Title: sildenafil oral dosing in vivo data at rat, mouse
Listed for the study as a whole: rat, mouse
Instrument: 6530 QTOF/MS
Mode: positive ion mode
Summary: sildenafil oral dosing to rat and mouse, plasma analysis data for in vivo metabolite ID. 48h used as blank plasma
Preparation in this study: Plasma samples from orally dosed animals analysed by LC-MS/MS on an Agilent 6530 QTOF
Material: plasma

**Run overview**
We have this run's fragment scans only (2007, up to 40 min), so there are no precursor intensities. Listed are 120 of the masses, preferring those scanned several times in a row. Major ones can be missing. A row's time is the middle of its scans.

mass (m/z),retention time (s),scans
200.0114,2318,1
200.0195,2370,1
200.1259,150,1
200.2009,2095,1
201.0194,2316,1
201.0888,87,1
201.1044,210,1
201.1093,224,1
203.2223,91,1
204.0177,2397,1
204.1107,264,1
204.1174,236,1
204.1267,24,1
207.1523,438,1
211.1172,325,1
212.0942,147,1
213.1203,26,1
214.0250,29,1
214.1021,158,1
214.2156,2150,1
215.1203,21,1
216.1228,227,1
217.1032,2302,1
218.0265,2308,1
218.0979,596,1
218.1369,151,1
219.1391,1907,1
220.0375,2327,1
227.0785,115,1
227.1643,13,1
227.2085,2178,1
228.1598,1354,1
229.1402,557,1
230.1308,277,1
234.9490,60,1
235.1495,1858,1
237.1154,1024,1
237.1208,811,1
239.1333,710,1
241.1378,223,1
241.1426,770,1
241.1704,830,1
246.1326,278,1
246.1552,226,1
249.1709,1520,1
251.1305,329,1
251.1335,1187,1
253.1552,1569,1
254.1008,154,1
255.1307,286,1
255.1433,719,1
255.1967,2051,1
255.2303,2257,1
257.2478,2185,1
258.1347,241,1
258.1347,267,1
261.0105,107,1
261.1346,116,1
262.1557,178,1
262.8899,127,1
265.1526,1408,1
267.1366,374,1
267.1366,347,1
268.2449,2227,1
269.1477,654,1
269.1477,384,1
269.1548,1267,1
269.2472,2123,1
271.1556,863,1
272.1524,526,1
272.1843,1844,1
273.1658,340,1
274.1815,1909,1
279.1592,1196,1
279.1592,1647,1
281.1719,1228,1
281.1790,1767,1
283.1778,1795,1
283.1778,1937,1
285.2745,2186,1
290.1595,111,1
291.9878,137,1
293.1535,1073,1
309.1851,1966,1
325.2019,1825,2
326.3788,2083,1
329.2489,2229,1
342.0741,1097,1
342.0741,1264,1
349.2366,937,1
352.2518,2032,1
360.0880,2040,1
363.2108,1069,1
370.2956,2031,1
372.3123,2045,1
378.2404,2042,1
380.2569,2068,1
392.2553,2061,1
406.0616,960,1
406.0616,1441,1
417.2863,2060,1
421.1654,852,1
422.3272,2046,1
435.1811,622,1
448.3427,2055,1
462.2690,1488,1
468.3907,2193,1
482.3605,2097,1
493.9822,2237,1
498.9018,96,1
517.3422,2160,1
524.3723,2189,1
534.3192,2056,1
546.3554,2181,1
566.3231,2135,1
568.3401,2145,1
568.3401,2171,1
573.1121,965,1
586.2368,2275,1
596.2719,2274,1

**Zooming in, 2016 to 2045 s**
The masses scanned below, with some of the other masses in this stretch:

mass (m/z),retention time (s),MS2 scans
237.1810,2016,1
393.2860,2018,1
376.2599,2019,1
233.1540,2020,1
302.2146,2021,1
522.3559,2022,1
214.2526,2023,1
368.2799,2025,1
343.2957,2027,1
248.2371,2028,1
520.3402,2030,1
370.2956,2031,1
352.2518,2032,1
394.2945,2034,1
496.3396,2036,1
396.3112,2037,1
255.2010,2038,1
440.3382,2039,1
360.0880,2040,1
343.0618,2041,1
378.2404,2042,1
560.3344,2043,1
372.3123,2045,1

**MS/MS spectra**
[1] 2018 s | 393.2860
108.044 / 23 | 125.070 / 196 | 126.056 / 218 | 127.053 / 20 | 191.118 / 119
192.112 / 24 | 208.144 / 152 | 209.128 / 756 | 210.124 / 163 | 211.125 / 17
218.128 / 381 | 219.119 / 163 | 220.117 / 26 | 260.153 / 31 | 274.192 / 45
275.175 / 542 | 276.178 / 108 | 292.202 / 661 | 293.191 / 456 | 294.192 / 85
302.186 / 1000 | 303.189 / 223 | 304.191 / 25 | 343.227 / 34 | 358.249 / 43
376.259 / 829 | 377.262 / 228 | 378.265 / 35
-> Neutral losses: NH3 to 376.259. Fragments: 376.259 C21H34N3O3+, 209.128 C11H17N2O2+. Tentative composition C21H37N4O3+. (p = 0.81)

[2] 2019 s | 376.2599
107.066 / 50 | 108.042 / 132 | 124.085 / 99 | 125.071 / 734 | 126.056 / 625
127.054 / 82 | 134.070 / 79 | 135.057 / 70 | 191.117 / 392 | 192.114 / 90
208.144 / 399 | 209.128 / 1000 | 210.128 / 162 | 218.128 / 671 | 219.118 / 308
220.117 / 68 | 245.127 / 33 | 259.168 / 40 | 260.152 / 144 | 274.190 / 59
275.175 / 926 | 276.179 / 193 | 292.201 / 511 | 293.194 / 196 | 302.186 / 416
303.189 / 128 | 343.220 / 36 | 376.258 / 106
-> Assigned ions: 302.186 C17H24N3O2+, 292.201 C16H26N3O2+, 275.175 C16H23N2O2+, 209.128 C11H17N2O2+, 126.056 C6H8NO2+, 125.071 C6H9N2O+. Tentatively CC(C)(C)C(=O)Nc1cc(NC(=O)C(C)(C)C)cc(NC(=O)C(C)(C)C)c1 (C21H33N3O3, [M+H]+). (p = 0.69).
Ranked candidates for C21H33N3O3 [M+H]+:
  CC(C)(C)C(=O)Nc1cc(NC(=O)C(C)(C)C)cc(NC(=O)C(C)(C)C)c1: 0.69
  other: 0.31

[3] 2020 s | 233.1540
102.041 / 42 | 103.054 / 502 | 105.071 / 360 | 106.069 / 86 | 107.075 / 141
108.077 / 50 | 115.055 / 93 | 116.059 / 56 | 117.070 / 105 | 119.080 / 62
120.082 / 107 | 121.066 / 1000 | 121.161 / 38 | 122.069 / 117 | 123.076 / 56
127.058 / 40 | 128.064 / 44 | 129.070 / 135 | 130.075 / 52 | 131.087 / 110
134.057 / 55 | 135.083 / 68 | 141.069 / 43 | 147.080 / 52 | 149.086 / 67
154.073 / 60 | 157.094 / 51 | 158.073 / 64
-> Small ions: 129.070 C10H9+, 117.070 C9H9+, 115.055 C9H7+, 103.054 C8H7+. No confident formula. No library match.

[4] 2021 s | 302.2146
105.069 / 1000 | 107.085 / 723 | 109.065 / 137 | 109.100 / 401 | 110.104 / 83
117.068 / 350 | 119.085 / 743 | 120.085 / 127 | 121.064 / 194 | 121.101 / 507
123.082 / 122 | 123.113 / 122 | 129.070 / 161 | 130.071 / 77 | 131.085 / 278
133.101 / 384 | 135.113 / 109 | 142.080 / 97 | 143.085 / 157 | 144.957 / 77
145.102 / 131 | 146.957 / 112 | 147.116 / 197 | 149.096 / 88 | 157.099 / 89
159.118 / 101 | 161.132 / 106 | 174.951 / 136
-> Small ions: 135.113 C5H15N2O2+. Candidate ion formulas, none certain: C16H32NO2S+, score 0.27. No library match.

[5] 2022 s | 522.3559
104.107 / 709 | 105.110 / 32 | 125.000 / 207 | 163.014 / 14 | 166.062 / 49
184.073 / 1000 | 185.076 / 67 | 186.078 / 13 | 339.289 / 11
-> Fragments: 184.073 C5H15NO4P+, 166.062 C5H13NO3P+, 125.000 C2H6O4P+, 104.107 C5H14NO+. LPC 18:1, C26H52NO7P, [M+H]+; lysophosphatidylcholine by its class-specific fragments.

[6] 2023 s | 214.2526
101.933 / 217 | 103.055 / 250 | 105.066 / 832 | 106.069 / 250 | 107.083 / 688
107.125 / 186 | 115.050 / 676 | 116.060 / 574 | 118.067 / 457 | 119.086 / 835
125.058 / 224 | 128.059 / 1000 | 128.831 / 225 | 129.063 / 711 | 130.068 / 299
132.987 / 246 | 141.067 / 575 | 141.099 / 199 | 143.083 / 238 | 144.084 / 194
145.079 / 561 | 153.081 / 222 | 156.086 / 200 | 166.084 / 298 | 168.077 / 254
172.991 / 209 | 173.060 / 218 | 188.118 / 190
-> Tentative composition C14H32N+. Some main peaks are unassigned, so the spectrum may be mixed.

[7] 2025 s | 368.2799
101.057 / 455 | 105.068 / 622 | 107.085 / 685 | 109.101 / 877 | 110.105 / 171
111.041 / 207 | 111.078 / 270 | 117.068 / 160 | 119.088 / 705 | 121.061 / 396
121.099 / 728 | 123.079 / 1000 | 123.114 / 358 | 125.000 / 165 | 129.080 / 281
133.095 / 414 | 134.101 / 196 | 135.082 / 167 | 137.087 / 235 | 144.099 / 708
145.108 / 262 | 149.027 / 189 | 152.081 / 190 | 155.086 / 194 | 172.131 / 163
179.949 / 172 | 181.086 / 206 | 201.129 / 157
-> Assigned product ions: 181.086 C10H13O3+, 155.086 C12H11+, 109.101 C8H13+, 107.085 C8H11+. The ion is C21H38NO4+. Some main peaks are unassigned, so the spectrum may be mixed.

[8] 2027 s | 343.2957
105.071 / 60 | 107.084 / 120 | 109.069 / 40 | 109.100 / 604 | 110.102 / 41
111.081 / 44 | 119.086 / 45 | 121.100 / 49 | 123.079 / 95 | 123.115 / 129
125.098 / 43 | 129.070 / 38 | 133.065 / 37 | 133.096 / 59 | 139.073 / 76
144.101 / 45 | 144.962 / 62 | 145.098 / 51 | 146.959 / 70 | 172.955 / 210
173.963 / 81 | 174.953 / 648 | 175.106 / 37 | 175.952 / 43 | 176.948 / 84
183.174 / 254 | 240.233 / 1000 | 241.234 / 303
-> Assigned product ions: 240.233 C15H30NO+, 183.174 C12H23O+. The ion is C19H39N2O3+.

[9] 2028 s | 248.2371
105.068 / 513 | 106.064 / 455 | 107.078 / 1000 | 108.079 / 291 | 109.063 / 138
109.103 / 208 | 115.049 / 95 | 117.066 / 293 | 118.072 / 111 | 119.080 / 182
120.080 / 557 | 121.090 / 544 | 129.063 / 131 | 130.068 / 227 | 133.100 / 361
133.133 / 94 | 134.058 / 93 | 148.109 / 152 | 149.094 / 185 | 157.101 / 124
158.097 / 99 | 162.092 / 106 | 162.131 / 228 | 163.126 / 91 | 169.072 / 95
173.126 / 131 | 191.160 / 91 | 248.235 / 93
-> Tentative composition C17H30N+. Some main peaks are unassigned, so the spectrum may be mixed.

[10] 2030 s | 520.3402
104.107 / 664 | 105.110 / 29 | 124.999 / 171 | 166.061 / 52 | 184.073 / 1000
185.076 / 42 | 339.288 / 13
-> Assigned ions: 184.073 C5H15NO4P+, 124.999 C2H6O4P+, 104.107 C5H14NO+. Lipid: LPC 18:2 (C26H50NO7P, [M+H]+). The chain is known only by its carbons and double bonds.

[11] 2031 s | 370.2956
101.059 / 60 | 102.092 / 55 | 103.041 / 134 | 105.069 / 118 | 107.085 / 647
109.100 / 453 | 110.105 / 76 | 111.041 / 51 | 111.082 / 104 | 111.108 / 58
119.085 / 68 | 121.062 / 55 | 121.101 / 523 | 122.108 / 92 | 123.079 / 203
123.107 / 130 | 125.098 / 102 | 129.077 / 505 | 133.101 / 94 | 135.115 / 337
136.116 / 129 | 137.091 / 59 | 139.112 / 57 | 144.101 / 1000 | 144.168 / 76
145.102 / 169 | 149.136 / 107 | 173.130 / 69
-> Fragments: 144.101 C7H14NO2+, 121.101 C9H13+, 107.085 C8H11+, 105.069 C8H9+. The ion is C21H40NO4+.

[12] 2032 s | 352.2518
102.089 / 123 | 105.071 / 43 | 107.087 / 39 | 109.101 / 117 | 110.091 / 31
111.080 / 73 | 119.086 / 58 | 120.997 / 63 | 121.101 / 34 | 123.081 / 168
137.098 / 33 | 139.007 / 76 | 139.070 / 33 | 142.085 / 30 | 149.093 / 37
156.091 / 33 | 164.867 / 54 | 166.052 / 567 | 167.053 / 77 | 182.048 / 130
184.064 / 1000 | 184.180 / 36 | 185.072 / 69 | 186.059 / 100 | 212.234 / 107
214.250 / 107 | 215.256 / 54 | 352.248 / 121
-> Small ions: 119.086 C9H11+, 109.101 C8H13+. No confident formula. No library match.

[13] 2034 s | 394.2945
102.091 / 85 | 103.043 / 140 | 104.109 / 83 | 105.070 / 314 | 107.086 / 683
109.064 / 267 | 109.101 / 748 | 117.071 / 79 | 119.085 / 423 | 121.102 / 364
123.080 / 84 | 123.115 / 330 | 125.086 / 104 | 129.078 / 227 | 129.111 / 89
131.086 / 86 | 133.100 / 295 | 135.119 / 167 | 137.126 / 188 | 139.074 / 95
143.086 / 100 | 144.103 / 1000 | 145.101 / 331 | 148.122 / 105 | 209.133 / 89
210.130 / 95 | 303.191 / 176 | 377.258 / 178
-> Peaks explained: 144.103 C7H14NO2+, 109.101 C8H13+, 107.086 C8H11+. The ion is C23H40NO4+. (p = 0.97)

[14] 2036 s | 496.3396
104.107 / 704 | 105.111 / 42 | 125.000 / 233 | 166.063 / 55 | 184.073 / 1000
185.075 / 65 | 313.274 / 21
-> Assigned product ions: 184.073 C5H15NO4P+, 125.000 C2H6O4P+, 104.107 C5H14NO+. LPC 16:0, C24H50NO7P, [M+H]+; lysophosphatidylcholine by its class-specific fragments.

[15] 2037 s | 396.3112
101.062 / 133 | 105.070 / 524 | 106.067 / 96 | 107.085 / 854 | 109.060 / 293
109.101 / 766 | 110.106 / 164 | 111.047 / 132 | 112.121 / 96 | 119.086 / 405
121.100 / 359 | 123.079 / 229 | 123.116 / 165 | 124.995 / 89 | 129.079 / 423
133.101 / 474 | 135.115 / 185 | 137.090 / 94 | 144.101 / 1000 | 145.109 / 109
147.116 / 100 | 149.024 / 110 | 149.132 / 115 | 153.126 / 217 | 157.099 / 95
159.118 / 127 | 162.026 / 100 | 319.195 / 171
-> Peaks explained: 133.101 C10H13+, 121.100 C9H13+, 119.086 C9H11+, 109.101 C8H13+, 107.085 C8H11+, 105.070 C8H9+. The ion is C23H42NO4+. (p = 0.96)

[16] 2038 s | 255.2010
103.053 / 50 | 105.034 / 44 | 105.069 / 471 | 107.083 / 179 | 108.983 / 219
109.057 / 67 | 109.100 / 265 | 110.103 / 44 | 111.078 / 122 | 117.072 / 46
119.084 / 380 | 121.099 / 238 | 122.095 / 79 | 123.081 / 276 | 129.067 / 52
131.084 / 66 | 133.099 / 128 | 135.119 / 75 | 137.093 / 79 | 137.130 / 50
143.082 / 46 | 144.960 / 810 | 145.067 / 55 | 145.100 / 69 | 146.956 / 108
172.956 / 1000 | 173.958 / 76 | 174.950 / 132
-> No confident formula. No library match.

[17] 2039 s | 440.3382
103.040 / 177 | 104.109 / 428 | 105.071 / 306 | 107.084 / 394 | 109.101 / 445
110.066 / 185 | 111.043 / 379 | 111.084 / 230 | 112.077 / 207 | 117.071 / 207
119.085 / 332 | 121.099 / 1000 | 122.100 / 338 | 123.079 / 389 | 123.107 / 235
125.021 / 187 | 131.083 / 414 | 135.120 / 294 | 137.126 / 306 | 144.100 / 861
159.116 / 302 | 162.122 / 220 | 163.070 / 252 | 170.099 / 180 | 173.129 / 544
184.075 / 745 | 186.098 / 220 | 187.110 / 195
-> Small ions: 119.085 C9H11+, 112.077 C6H10NO+, 109.101 C8H13+, 103.040 C4H7O3+. No confident formula. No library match.

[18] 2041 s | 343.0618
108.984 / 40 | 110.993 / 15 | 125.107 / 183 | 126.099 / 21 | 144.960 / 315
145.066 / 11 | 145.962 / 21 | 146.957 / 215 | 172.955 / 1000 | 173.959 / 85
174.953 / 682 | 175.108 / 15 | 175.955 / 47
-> Reads as inorganic or metal-containing ion. (p = 0.80)

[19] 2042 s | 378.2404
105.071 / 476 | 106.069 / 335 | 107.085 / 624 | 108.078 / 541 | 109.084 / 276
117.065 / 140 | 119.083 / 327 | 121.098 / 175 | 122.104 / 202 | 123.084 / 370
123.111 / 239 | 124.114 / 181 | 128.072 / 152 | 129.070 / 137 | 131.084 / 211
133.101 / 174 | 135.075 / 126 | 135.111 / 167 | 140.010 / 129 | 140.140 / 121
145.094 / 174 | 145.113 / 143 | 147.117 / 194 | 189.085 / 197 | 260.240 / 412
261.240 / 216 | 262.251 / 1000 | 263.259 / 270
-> Assigned product ions: 147.117 C11H15+, 107.085 C8H11+. Tentative composition C18H37NO5P+.

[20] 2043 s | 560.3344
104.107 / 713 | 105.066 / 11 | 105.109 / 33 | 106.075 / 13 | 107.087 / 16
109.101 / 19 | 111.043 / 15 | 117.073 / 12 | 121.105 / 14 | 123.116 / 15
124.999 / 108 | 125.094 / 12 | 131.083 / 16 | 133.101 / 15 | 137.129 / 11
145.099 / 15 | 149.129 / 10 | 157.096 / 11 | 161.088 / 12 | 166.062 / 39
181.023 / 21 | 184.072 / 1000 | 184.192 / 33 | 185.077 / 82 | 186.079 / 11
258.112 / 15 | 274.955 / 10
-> Peaks explained: 184.072 C5H15NO4P+, 104.107 C5H14NO+. C28H51NO8P+; most likely C28H50NO8P as [M+H]+. No structure assigned. (p = 0.94) Likely class: Glycerophospholipids.

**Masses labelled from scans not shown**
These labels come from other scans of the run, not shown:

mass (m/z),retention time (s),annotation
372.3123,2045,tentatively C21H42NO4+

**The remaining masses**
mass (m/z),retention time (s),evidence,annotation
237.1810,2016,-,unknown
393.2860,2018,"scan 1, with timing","probably [M+NH4]+ of the molecule that gives 376.2599 (C21H33N3O3), usually a lab contaminant"
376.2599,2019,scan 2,"tentatively CC(C)(C)C(=O)Nc1cc(NC(=O)C(C)(C)C)cc(NC(=O)C(C)(C)C)c1, C21H33N3O3 [M+H]+, usually a lab contaminant"
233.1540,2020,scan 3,unknown
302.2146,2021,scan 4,unknown
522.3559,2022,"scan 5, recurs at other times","LPC 18:1, C26H52NO7P [M+H]+ (perhaps background, or a peak's tail)"
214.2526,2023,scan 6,tentatively C14H32N+ (the spectrum may be mixed)
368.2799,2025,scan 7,probably C21H38NO4+ (the spectrum may be mixed)
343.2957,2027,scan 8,probably C19H39N2O3+
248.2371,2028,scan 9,tentatively C17H30N+ (the spectrum may be mixed)
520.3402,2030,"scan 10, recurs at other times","LPC 18:2, C26H50NO7P [M+H]+ (perhaps background, or a peak's tail)"
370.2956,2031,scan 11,probably C21H40NO4+
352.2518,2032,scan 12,unknown
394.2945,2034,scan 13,C23H40NO4+
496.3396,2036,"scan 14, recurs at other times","LPC 16:0, C24H50NO7P [M+H]+ (perhaps background, or a peak's tail)"
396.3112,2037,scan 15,C23H42NO4+
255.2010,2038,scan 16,unknown
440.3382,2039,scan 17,unknown
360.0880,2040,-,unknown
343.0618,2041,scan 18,probably an inorganic or metal-containing ion
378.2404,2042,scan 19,tentatively C18H37NO5P+
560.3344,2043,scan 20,probably C28H50NO8P [M+H]+

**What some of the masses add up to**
- At 2019 s, 2 masses probably come from one molecule, tentatively CC(C)(C)C(=O)Nc1cc(NC(=O)C(C)(C)C)cc(NC(=O)C(C)(C)C)c1 (C21H33N3O3), usually a lab contaminant: 376.2599 [M+H]+ and 393.2860 [M+NH4]+.